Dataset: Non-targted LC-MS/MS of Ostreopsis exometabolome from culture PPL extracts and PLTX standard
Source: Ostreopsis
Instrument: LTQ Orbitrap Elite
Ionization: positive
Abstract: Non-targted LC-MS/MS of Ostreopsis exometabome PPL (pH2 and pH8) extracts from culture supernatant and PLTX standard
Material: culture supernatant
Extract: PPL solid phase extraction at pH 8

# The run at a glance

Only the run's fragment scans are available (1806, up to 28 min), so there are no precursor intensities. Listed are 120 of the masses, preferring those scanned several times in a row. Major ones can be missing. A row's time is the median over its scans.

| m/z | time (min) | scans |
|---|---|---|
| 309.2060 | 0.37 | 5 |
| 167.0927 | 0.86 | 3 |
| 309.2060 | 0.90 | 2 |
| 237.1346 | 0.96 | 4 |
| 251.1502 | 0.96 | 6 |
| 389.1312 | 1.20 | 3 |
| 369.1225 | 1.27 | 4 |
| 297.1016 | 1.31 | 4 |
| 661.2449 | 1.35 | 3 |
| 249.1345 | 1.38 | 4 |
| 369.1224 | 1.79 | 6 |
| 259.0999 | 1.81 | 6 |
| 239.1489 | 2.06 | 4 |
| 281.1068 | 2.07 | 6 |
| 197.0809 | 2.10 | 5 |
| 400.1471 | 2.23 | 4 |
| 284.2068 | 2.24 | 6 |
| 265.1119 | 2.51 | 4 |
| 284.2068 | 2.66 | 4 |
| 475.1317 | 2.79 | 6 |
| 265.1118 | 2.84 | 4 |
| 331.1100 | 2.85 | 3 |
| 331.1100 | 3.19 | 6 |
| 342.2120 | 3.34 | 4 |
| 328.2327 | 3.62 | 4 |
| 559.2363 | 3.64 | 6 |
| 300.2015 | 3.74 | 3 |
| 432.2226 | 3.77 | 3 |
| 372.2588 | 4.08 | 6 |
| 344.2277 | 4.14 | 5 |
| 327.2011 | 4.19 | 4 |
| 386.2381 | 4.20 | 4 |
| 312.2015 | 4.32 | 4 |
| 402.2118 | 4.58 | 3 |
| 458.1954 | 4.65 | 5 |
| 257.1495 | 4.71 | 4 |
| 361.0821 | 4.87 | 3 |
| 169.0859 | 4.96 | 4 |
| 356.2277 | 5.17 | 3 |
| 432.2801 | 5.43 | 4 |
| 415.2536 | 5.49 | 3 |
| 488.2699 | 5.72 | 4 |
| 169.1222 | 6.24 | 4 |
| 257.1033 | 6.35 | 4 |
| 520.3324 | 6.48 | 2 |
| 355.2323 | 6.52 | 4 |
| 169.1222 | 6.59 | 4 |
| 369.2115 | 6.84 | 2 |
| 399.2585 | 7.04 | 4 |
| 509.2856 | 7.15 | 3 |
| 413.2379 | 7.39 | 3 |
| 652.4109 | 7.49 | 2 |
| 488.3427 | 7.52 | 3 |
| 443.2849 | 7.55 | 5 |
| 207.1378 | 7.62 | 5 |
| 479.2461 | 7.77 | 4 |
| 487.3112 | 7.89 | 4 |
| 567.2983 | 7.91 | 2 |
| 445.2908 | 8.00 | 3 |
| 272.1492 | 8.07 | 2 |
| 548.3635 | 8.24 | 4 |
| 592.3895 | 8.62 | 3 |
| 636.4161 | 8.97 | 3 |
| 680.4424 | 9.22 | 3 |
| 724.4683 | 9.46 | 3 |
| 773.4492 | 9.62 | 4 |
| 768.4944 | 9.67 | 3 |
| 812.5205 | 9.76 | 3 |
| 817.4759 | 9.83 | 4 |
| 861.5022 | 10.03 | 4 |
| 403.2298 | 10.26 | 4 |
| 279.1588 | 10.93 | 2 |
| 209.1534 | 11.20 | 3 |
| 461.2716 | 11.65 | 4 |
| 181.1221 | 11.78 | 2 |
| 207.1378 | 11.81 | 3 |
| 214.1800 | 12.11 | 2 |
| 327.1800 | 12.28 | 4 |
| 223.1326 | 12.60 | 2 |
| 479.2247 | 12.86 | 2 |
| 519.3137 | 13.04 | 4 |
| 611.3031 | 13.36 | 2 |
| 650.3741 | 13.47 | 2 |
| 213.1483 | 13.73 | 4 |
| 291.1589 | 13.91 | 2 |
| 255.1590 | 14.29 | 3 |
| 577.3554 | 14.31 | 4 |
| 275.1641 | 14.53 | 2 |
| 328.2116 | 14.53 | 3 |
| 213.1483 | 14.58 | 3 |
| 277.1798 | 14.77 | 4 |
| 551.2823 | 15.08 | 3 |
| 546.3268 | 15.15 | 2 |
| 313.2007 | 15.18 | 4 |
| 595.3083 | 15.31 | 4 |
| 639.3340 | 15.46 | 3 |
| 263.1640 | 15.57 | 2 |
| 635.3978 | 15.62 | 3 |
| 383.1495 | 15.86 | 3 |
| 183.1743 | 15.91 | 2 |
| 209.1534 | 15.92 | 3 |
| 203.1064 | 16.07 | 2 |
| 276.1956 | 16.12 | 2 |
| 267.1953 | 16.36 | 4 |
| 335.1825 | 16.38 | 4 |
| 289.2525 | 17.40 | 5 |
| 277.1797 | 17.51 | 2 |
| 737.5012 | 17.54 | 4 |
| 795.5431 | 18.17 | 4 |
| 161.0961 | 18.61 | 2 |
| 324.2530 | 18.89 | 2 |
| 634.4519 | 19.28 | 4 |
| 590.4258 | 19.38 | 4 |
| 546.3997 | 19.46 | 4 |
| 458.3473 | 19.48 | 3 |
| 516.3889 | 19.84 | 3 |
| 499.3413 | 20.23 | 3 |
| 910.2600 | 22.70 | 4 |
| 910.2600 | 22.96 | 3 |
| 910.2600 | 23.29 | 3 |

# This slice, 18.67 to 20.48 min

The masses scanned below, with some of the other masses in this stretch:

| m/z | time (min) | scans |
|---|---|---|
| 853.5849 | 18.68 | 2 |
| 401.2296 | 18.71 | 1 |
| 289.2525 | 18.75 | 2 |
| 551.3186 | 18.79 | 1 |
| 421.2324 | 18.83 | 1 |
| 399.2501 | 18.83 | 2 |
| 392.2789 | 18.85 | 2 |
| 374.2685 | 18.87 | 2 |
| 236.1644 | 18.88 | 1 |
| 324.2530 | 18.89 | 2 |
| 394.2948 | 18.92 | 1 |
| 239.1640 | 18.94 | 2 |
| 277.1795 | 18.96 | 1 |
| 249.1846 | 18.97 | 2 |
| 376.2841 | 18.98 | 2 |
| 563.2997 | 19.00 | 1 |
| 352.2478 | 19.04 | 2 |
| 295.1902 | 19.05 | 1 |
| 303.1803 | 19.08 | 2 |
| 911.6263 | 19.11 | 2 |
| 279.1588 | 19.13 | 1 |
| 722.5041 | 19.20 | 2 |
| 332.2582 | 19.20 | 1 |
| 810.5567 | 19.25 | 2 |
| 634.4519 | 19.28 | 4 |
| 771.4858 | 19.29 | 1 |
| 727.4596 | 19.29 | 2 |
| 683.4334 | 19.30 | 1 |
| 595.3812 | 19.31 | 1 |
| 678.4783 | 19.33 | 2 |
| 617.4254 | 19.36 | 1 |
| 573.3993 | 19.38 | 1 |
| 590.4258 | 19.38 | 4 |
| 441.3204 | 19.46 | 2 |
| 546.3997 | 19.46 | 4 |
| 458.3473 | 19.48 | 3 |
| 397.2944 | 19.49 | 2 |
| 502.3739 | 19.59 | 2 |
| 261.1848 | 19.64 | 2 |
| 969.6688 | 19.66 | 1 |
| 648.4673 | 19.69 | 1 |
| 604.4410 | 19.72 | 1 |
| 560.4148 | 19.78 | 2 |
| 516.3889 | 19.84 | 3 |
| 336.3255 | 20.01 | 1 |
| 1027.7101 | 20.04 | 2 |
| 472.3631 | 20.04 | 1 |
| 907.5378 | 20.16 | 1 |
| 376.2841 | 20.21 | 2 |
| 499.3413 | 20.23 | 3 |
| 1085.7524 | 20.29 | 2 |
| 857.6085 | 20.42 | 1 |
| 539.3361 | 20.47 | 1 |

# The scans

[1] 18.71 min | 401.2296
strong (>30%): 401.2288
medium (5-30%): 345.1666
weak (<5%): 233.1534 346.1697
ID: Tentative composition C22H34NaO5+. Confidence 0.89.

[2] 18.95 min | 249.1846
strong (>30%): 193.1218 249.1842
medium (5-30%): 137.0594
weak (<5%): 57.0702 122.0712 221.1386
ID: Composition C16H25O2+; not identified further. Confidence 1.00.

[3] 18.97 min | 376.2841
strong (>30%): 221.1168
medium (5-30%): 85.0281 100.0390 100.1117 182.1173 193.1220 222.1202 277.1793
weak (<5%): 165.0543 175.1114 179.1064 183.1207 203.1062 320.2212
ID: Composition C23H38NO3+; not identified further. Confidence 0.97.

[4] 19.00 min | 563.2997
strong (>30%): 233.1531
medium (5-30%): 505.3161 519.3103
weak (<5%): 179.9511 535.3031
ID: Tentative composition C34H43O7+. Confidence 0.52.

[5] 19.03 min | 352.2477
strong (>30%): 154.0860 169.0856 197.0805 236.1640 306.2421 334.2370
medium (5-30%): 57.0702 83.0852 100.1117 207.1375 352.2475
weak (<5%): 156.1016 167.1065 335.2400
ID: Composition C20H34NO4+; not identified further. Confidence 1.00.

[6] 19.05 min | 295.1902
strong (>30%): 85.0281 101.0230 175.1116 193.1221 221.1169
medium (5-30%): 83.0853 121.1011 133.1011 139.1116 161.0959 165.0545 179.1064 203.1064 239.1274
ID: C17H27O4+; most likely C17H26O4 as [M+H]+. No structure assigned. Confidence 0.87.

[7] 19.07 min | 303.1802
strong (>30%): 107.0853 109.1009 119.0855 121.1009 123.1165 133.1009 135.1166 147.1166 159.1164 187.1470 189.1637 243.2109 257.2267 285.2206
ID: Losses from the precursor: C6H12O6 to 123.1165. Low-mass fragments fit 135.1166 C10H15+, 123.1165 C9H15+, 121.1009 C9H13+, 109.1009 C8H13+, 107.0853 C8H11+.

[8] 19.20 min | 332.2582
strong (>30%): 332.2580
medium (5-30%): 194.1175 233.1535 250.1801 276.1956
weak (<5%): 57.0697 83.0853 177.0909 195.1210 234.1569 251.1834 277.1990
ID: C21H34NO2+; most likely C21H33NO2 as [M+H]+. No structure assigned. Confidence 0.99.
Ranked candidates for C21H33NO2 [M+H]+: 3,5-ditert-butyl-N-cyclohexyl-4-hydroxybenzamide, CC(C)(C)c1cc(C(=O)NC2CCCCC2)cc(C(C)(C)C)c1O, p=0.43; CC(C)(C)c1cc(C2=NC(C(C)(C)C)CO2)c(O)c(C(C)(C)C)c1, p=0.03; other, p=0.54

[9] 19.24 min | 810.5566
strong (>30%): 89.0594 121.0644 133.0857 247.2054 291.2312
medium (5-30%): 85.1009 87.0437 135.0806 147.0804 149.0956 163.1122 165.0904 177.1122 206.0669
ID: C41H80NO14+; most likely C41H76O14 as [M+NH4]+. No structure assigned. Confidence 0.90.
Ranked candidates for C41H76O14 [M+NH4]+: CCCCCCCCCc1ccc(OCCOCCOCCOCCOCCOCCOCCOCCOCCOCCOCCOCCOCCO)cc1, p=0.46; CCCCCCC(C)(C)c1ccc(OCCOCCOCCOCCOCCOCCOCCOCCOCCOCCOCCOCCOCCO)cc1, p=0.07; CCC(C)CCC(CC)c1ccc(OCCOCCOCCOCCOCCOCCOCCOCCOCCOCCOCCOCCOCCO)cc1, p=0.05; CCCCCC(C)(CC)c1ccc(OCCOCCOCCOCCOCCOCCOCCOCCOCCOCCOCCOCCOCCO)cc1, p=0.04; other, p=0.38

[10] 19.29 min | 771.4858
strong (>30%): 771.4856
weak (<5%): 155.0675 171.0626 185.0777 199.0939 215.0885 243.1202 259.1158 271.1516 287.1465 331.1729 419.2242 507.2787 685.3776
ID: C39H72NaO13+; most likely C39H72O13 as [M+Na]+. No structure assigned. Confidence 0.97.

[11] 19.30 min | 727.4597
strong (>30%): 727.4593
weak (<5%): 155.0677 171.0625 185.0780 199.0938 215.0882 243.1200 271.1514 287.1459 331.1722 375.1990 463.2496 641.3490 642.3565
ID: C37H68NaO12+; most likely C37H68O12 as [M+Na]+. No structure assigned. Confidence 0.89.

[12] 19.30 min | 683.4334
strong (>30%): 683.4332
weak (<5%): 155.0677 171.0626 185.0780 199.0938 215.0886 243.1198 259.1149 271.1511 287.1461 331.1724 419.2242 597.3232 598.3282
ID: Tentatively CCCCCCCCCc1ccc(OCCOCCOCCOCCOCCOCCOCCOCCOCCOCCO)cc1 or a related isomer (C35H64O11, [M+Na]+). Another ion of the same compound would help confirm this. Confidence 0.51.

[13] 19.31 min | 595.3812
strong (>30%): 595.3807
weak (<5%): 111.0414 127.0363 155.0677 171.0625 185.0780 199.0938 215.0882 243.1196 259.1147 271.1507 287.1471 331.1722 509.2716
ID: C31H56NaO9+; most likely C31H56O9 as [M+Na]+. No structure assigned. Confidence 0.91.
Ranked candidates for C31H56O9 [M+Na]+: CCCCCCC(C)(C)c1ccc(OCCOCCOCCOCCOCCOCCOCCOCCO)cc1, p=0.34; CCC(C)(C)CC(C)(C)c1ccc(OCCOCCOCCOCCOCCOCCOCCOCCO)cc1 (in silico), p=0.03; other, p=0.63

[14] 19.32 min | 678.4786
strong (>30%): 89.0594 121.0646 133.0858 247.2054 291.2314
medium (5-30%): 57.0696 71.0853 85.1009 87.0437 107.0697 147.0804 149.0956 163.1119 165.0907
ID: Appears at about the same time as scan 12, and together they fit one molecule, C35H64O11, as [M+Na]+ there and [M+NH4]+ here. Tentatively CCCCCCCCCc1ccc(OCCOCCOCCOCCOCCOCCOCCOCCOCCOCCO)cc1 or a related isomer (C35H64O11, [M+NH4]+). Confidence 0.52.
Ranked candidates for C35H64O11 [M+NH4]+: CCCCCCCCCc1ccc(OCCOCCOCCOCCOCCOCCOCCOCCOCCOCCO)cc1, p=0.17; CCCCCCC(C)(C)c1ccc(OCCOCCOCCOCCOCCOCCOCCOCCOCCOCCO)cc1, p=0.14; CC(C)CC(C)CC(C)c1ccc(OCCOCCOCCOCCOCCOCCOCCOCCOCCOCCO)cc1, p=0.06; other, p=0.63

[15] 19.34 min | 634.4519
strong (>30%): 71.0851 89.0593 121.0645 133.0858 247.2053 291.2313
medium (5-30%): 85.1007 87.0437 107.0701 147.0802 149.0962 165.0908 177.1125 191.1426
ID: Level 3: C33H60O10 | [M+NH4]+ | Nonoxynol-9 or isomer | C(CCCCC)CCCc1ccc(OCCOCCOCCOCCOCCOCCOCCOCCOCCO)cc1

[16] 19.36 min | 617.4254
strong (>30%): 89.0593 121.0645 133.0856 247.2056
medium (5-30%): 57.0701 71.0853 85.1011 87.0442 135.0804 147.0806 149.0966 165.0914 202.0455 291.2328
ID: Likely Nonoxynol-9, CCCCCCCCCc1ccc(OCCOCCOCCOCCOCCOCCOCCOCCOCCO)cc1 (C33H60O10, [M+H]+). Confidence 0.72.
Ranked candidates for C33H60O10 [M+H]+: Nonoxynol-9, CCCCCCCCCc1ccc(OCCOCCOCCOCCOCCOCCOCCOCCOCCO)cc1, p=0.72; CCC(C)CC(C)(CC)c1ccc(OCCOCCOCCOCCOCCOCCOCCOCCOCCO)cc1, p=0.04; other, p=0.24

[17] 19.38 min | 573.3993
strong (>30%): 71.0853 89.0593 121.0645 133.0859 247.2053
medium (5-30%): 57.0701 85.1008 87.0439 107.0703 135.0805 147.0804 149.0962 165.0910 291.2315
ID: Comes out with scan 13, and the two masses fit one molecule, C31H56O9, as [M+Na]+ there and [M+H]+ here. Tentatively CCCCCCCCCc1ccc(OCCOCCOCCOCCOCCOCCOCCOCCO)cc1 or a related isomer (C31H56O9, [M+H]+). Confidence 0.52.
Ranked candidates for C31H56O9 [M+H]+: CCCCCCCCCc1ccc(OCCOCCOCCOCCOCCOCCOCCOCCO)cc1, p=0.25; CCCCCCC(C)(C)c1ccc(OCCOCCOCCOCCOCCOCCOCCOCCO)cc1, p=0.06; CCC(C)CCC(CC)c1ccc(OCCOCCOCCOCCOCCOCCOCCOCCO)cc1, p=0.03; other, p=0.66

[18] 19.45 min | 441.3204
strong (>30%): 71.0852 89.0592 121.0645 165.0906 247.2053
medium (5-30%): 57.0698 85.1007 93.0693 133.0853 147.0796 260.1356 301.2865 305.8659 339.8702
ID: Tentatively CCCCCCCCCc1ccc(OCCOCCOCCOCCOCCO)cc1 or a related isomer (C25H44O6, [M+H]+). Confidence 0.52.
Ranked candidates for C25H44O6 [M+H]+: CCCCCCCCCc1ccc(OCCOCCOCCOCCOCCO)cc1, p=0.28; CCCCCCC(C)(C)c1ccc(OCCOCCOCCOCCOCCO)cc1, p=0.14; other, p=0.58

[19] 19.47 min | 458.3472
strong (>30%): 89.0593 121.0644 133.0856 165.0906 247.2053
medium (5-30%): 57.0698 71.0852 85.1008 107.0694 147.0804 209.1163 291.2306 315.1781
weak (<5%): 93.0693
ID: Elutes with scan 18, and together they fit one molecule, C25H44O6, as [M+H]+ there and [M+NH4]+ here. Tentatively CCCCCCCCCc1ccc(OCCOCCOCCOCCOCCO)cc1 or a related isomer (C25H44O6, [M+NH4]+). Confidence 0.51. Likely class: Benzene and substituted derivatives.
Ranked candidates for C25H44O6 [M+NH4]+: CCCCCCCCCc1ccc(OCCOCCOCCOCCOCCO)cc1, p=0.17; CCCCCCC(C)(C)c1ccc(OCCOCCOCCOCCOCCO)cc1, p=0.13; other, p=0.70

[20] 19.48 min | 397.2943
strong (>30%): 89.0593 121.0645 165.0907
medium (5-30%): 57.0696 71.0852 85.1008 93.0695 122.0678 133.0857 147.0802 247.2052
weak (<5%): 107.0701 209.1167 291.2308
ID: C23H41O5+; most likely C23H40O5 as [M+H]+. No structure assigned. Confidence 0.98.
Ranked candidates for C23H40O5 [M+H]+: CCCCCCC(C)(C)c1ccc(OCCOCCOCCOCCO)cc1, p=0.17; nonoxynol 4, CCCCCCCCCc1ccc(OCCOCCOCCOCCO)cc1, p=0.15; other, p=0.68

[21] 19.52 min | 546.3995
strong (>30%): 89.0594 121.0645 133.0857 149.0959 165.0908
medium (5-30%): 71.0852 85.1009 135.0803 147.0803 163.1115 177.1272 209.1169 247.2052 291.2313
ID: Tentatively CCCCCCCCCc1ccc(OCCOCCOCCOCCOCCOCCOCCO)cc1 or a related isomer (C29H52O8, [M+NH4]+). Confidence 0.52. Likely class: Benzene and substituted derivatives.
Ranked candidates for C29H52O8 [M+NH4]+: CCCCCCCCCc1ccc(OCCOCCOCCOCCOCCOCCOCCO)cc1, p=0.21; CCCCCCC(C)(C)c1ccc(OCCOCCOCCOCCOCCOCCOCCO)cc1, p=0.18; other, p=0.61

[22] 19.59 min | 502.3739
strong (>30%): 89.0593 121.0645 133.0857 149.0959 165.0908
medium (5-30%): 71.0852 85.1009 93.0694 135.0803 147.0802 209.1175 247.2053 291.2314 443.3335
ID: C27H52NO7+; most likely C27H48O7 as [M+NH4]+. No structure assigned. Confidence 0.96. Likely class: Benzene and substituted derivatives.
Ranked candidates for C27H48O7 [M+NH4]+: CCCCCCC(C)(C)c1ccc(OCCOCCOCCOCCOCCOCCO)cc1, p=0.21; CCCCCCCCCc1ccc(OCCOCCOCCOCCOCCOCCO)cc1, p=0.14; other, p=0.65

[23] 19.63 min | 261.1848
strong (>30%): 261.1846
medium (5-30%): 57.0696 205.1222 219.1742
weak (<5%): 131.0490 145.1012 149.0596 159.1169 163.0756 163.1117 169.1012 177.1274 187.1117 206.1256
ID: Composition C17H25O2+; not identified further. Confidence 0.99.

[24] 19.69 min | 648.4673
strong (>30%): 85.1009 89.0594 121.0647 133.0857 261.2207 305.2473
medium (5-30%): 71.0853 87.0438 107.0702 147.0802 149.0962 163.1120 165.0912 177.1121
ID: Level 3: related to the [M+NH4]+ ion of Nonoxynol-9, CCCCCCCCCc1ccc(OCCOCCOCCOCCOCCOCCOCCOCCOCCO)cc1, with +CH2 (+14.0157 Da). Ion C34H66NO10+, neutral C34H62O10. The link is tentative.

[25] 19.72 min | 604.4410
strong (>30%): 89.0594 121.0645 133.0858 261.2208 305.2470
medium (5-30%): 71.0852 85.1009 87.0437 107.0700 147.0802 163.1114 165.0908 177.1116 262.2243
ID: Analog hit: Nonoxynol-9 | CCCCCCCCCc1ccc(OCCOCCOCCOCCOCCOCCOCCOCCOCCO)cc1 | [M+NH4]+ | delta -30.0106 | -CH2O. That gives C32H58O9 ([M+NH4]+). The scaffold is a hypothesis.

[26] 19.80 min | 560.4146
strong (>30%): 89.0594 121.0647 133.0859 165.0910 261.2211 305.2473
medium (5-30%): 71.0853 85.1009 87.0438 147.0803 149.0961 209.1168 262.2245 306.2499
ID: C30H58NO8+; most likely C30H54O8 as [M+NH4]+. No structure assigned. Confidence 0.96.

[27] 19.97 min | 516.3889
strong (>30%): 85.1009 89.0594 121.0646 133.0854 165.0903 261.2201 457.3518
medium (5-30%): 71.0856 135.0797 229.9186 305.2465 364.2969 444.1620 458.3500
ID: C28H54NO7+; most likely C28H50O7 as [M+NH4]+. No structure assigned. Confidence 0.95.
Ranked candidates for C28H50O7 [M+NH4]+: CCCCCCCCCCc1ccc(OCCOCCOCCOCCOCCOCCO)cc1, p=0.15; other, p=0.85

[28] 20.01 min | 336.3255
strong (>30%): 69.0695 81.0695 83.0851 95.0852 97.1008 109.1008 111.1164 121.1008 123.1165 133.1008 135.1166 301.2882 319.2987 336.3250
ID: C22H42NO+; most likely C22H41NO as [M+H]+. No structure assigned. Confidence 0.95.

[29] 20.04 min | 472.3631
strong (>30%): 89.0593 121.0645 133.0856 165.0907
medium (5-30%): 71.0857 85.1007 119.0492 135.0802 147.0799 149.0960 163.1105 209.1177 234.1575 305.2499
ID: C26H50NO6+; most likely C26H46O6 as [M+NH4]+. No structure assigned. Confidence 0.95.

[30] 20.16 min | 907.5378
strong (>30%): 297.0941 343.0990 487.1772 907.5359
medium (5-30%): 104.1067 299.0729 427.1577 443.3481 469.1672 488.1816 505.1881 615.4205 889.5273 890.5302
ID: Losses from the precursor: H2O to 889.5273. Low-mass fragments fit 104.1067 C5H14NO+. Possible markers: 104.1067 (choline).

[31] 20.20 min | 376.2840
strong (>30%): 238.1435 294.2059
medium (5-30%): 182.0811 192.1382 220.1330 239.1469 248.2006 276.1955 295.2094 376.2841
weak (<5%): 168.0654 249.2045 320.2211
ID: C23H38NO3+; most likely C23H37NO3 as [M+H]+. No structure assigned. Confidence 0.95.

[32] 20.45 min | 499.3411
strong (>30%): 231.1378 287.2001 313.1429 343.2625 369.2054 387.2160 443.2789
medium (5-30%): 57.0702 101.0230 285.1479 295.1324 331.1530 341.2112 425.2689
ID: Composition C31H47O5+; not identified further. Confidence 0.96.

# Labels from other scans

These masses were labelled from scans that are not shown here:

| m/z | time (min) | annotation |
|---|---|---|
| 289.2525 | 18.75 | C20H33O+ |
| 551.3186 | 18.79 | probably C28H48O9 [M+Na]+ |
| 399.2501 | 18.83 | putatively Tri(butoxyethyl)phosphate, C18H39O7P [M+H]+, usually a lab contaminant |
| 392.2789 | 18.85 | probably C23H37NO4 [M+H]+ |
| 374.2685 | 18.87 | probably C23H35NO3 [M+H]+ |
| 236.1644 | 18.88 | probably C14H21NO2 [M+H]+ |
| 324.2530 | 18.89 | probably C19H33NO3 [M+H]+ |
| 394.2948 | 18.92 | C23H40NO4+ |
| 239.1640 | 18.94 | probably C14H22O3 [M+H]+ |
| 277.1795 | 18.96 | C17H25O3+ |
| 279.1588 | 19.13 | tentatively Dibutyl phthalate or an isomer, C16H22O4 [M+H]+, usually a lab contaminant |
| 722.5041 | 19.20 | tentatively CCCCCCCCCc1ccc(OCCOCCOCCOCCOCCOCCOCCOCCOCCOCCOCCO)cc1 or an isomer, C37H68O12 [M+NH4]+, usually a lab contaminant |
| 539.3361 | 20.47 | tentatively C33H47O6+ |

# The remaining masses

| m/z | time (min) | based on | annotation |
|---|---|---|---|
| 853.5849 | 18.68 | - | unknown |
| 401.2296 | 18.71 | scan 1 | tentatively C22H34NaO5+ |
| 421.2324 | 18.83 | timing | probably [M+Na]+ of the molecule that gives 399.2501 (putatively Tri(butoxyethyl)phosphate), usually a lab contaminant |
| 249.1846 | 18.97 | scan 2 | C16H25O2+ |
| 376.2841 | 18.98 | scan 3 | C23H38NO3+ |
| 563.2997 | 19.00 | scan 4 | tentatively C34H43O7+ |
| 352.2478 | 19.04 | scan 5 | C20H34NO4+ |
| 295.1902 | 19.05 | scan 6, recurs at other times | probably C17H26O4 [M+H]+ (perhaps background, or a peak's tail) |
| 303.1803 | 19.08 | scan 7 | unknown |
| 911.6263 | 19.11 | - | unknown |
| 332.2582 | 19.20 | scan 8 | probably C21H33NO2 [M+H]+ |
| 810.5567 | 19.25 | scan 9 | probably C41H76O14 [M+NH4]+ |
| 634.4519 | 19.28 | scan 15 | tentatively Nonoxynol-9 or an isomer, C33H60O10 [M+NH4]+, usually a lab contaminant |
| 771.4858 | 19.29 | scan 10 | probably C39H72O13 [M+Na]+ |
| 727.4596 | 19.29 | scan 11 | probably C37H68O12 [M+Na]+ |
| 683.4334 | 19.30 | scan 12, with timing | probably [M+Na]+ of the molecule that gives 678.4783 (C35H64O11), usually a lab contaminant |
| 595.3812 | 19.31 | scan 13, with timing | probably [M+Na]+ of the molecule that gives 573.3993 (tentatively CCCCCCCCCc1ccc(OCCOCCOCCOCCOCCOCCOCCOCCO)cc1 or an isomer), usually a lab contaminant |
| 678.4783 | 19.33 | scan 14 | tentatively CCCCCCCCCc1ccc(OCCOCCOCCOCCOCCOCCOCCOCCOCCOCCO)cc1 or an isomer, C35H64O11 [M+NH4]+, usually a lab contaminant |
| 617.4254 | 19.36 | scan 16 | likely Nonoxynol-9, C33H60O10 [M+H]+, usually a lab contaminant |
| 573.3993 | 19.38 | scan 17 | tentatively CCCCCCCCCc1ccc(OCCOCCOCCOCCOCCOCCOCCOCCO)cc1 or an isomer, C31H56O9 [M+H]+, usually a lab contaminant |
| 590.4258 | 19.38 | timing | probably [M+NH4]+ of the molecule that gives 573.3993 (tentatively CCCCCCCCCc1ccc(OCCOCCOCCOCCOCCOCCOCCOCCO)cc1 or an isomer), usually a lab contaminant |
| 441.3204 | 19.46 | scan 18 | tentatively CCCCCCCCCc1ccc(OCCOCCOCCOCCOCCO)cc1 or an isomer, C25H44O6 [M+H]+, usually a lab contaminant |
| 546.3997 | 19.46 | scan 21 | tentatively CCCCCCCCCc1ccc(OCCOCCOCCOCCOCCOCCOCCO)cc1 or an isomer, C29H52O8 [M+NH4]+, usually a lab contaminant |
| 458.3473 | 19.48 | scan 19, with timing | probably [M+NH4]+ of the molecule that gives 441.3204 (tentatively CCCCCCCCCc1ccc(OCCOCCOCCOCCOCCO)cc1 or an isomer), usually a lab contaminant |
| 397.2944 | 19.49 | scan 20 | probably C23H40O5 [M+H]+ |
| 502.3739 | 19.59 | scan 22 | probably C27H48O7 [M+NH4]+, in a PEG-type series, so probably a contaminant |
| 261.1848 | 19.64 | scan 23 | C17H25O2+ |
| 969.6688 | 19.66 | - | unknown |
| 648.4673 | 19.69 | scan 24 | probably C34H62O10 [M+NH4]+, in a PEG-type series, so probably a contaminant |
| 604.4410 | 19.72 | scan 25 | probably C32H58O9 [M+NH4]+, in a PEG-type series, so probably a contaminant |
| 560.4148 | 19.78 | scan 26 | probably C30H54O8 [M+NH4]+, in a PEG-type series, so probably a contaminant |
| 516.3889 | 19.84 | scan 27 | probably C28H50O7 [M+NH4]+, in a PEG-type series, so probably a contaminant |
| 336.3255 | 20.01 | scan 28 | probably C22H41NO [M+H]+ |
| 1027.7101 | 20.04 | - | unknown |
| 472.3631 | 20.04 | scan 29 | probably C26H46O6 [M+NH4]+, in a PEG-type series, so probably a contaminant |
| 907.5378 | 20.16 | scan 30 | unknown |
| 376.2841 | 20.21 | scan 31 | probably C23H37NO3 [M+H]+ |
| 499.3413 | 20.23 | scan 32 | C31H47O5+ |
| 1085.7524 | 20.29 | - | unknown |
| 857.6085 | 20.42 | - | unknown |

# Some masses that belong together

- At 18.83 min, 2 masses probably come from one molecule, putatively Tri(butoxyethyl)phosphate (C18H39O7P), usually a lab contaminant: 399.2501 [M+H]+ and 421.2324 [M+Na]+.
- At 19.33 min, 2 masses probably come from one molecule, tentatively CCCCCCCCCc1ccc(OCCOCCOCCOCCOCCOCCOCCOCCOCCOCCO)cc1 or an isomer (C35H64O11), usually a lab contaminant: 678.4783 [M+NH4]+ and 683.4334 [M+Na]+.
- At 19.38 min, 3 masses probably come from one molecule, tentatively CCCCCCCCCc1ccc(OCCOCCOCCOCCOCCOCCOCCOCCO)cc1 or an isomer (C31H56O9), usually a lab contaminant: 573.3993 [M+H]+, 595.3812 [M+Na]+ and 590.4258 [M+NH4]+.
- At 19.46 min, 2 masses probably come from one molecule, tentatively CCCCCCCCCc1ccc(OCCOCCOCCOCCOCCO)cc1 or an isomer (C25H44O6), usually a lab contaminant: 441.3204 [M+H]+ and 458.3473 [M+NH4]+.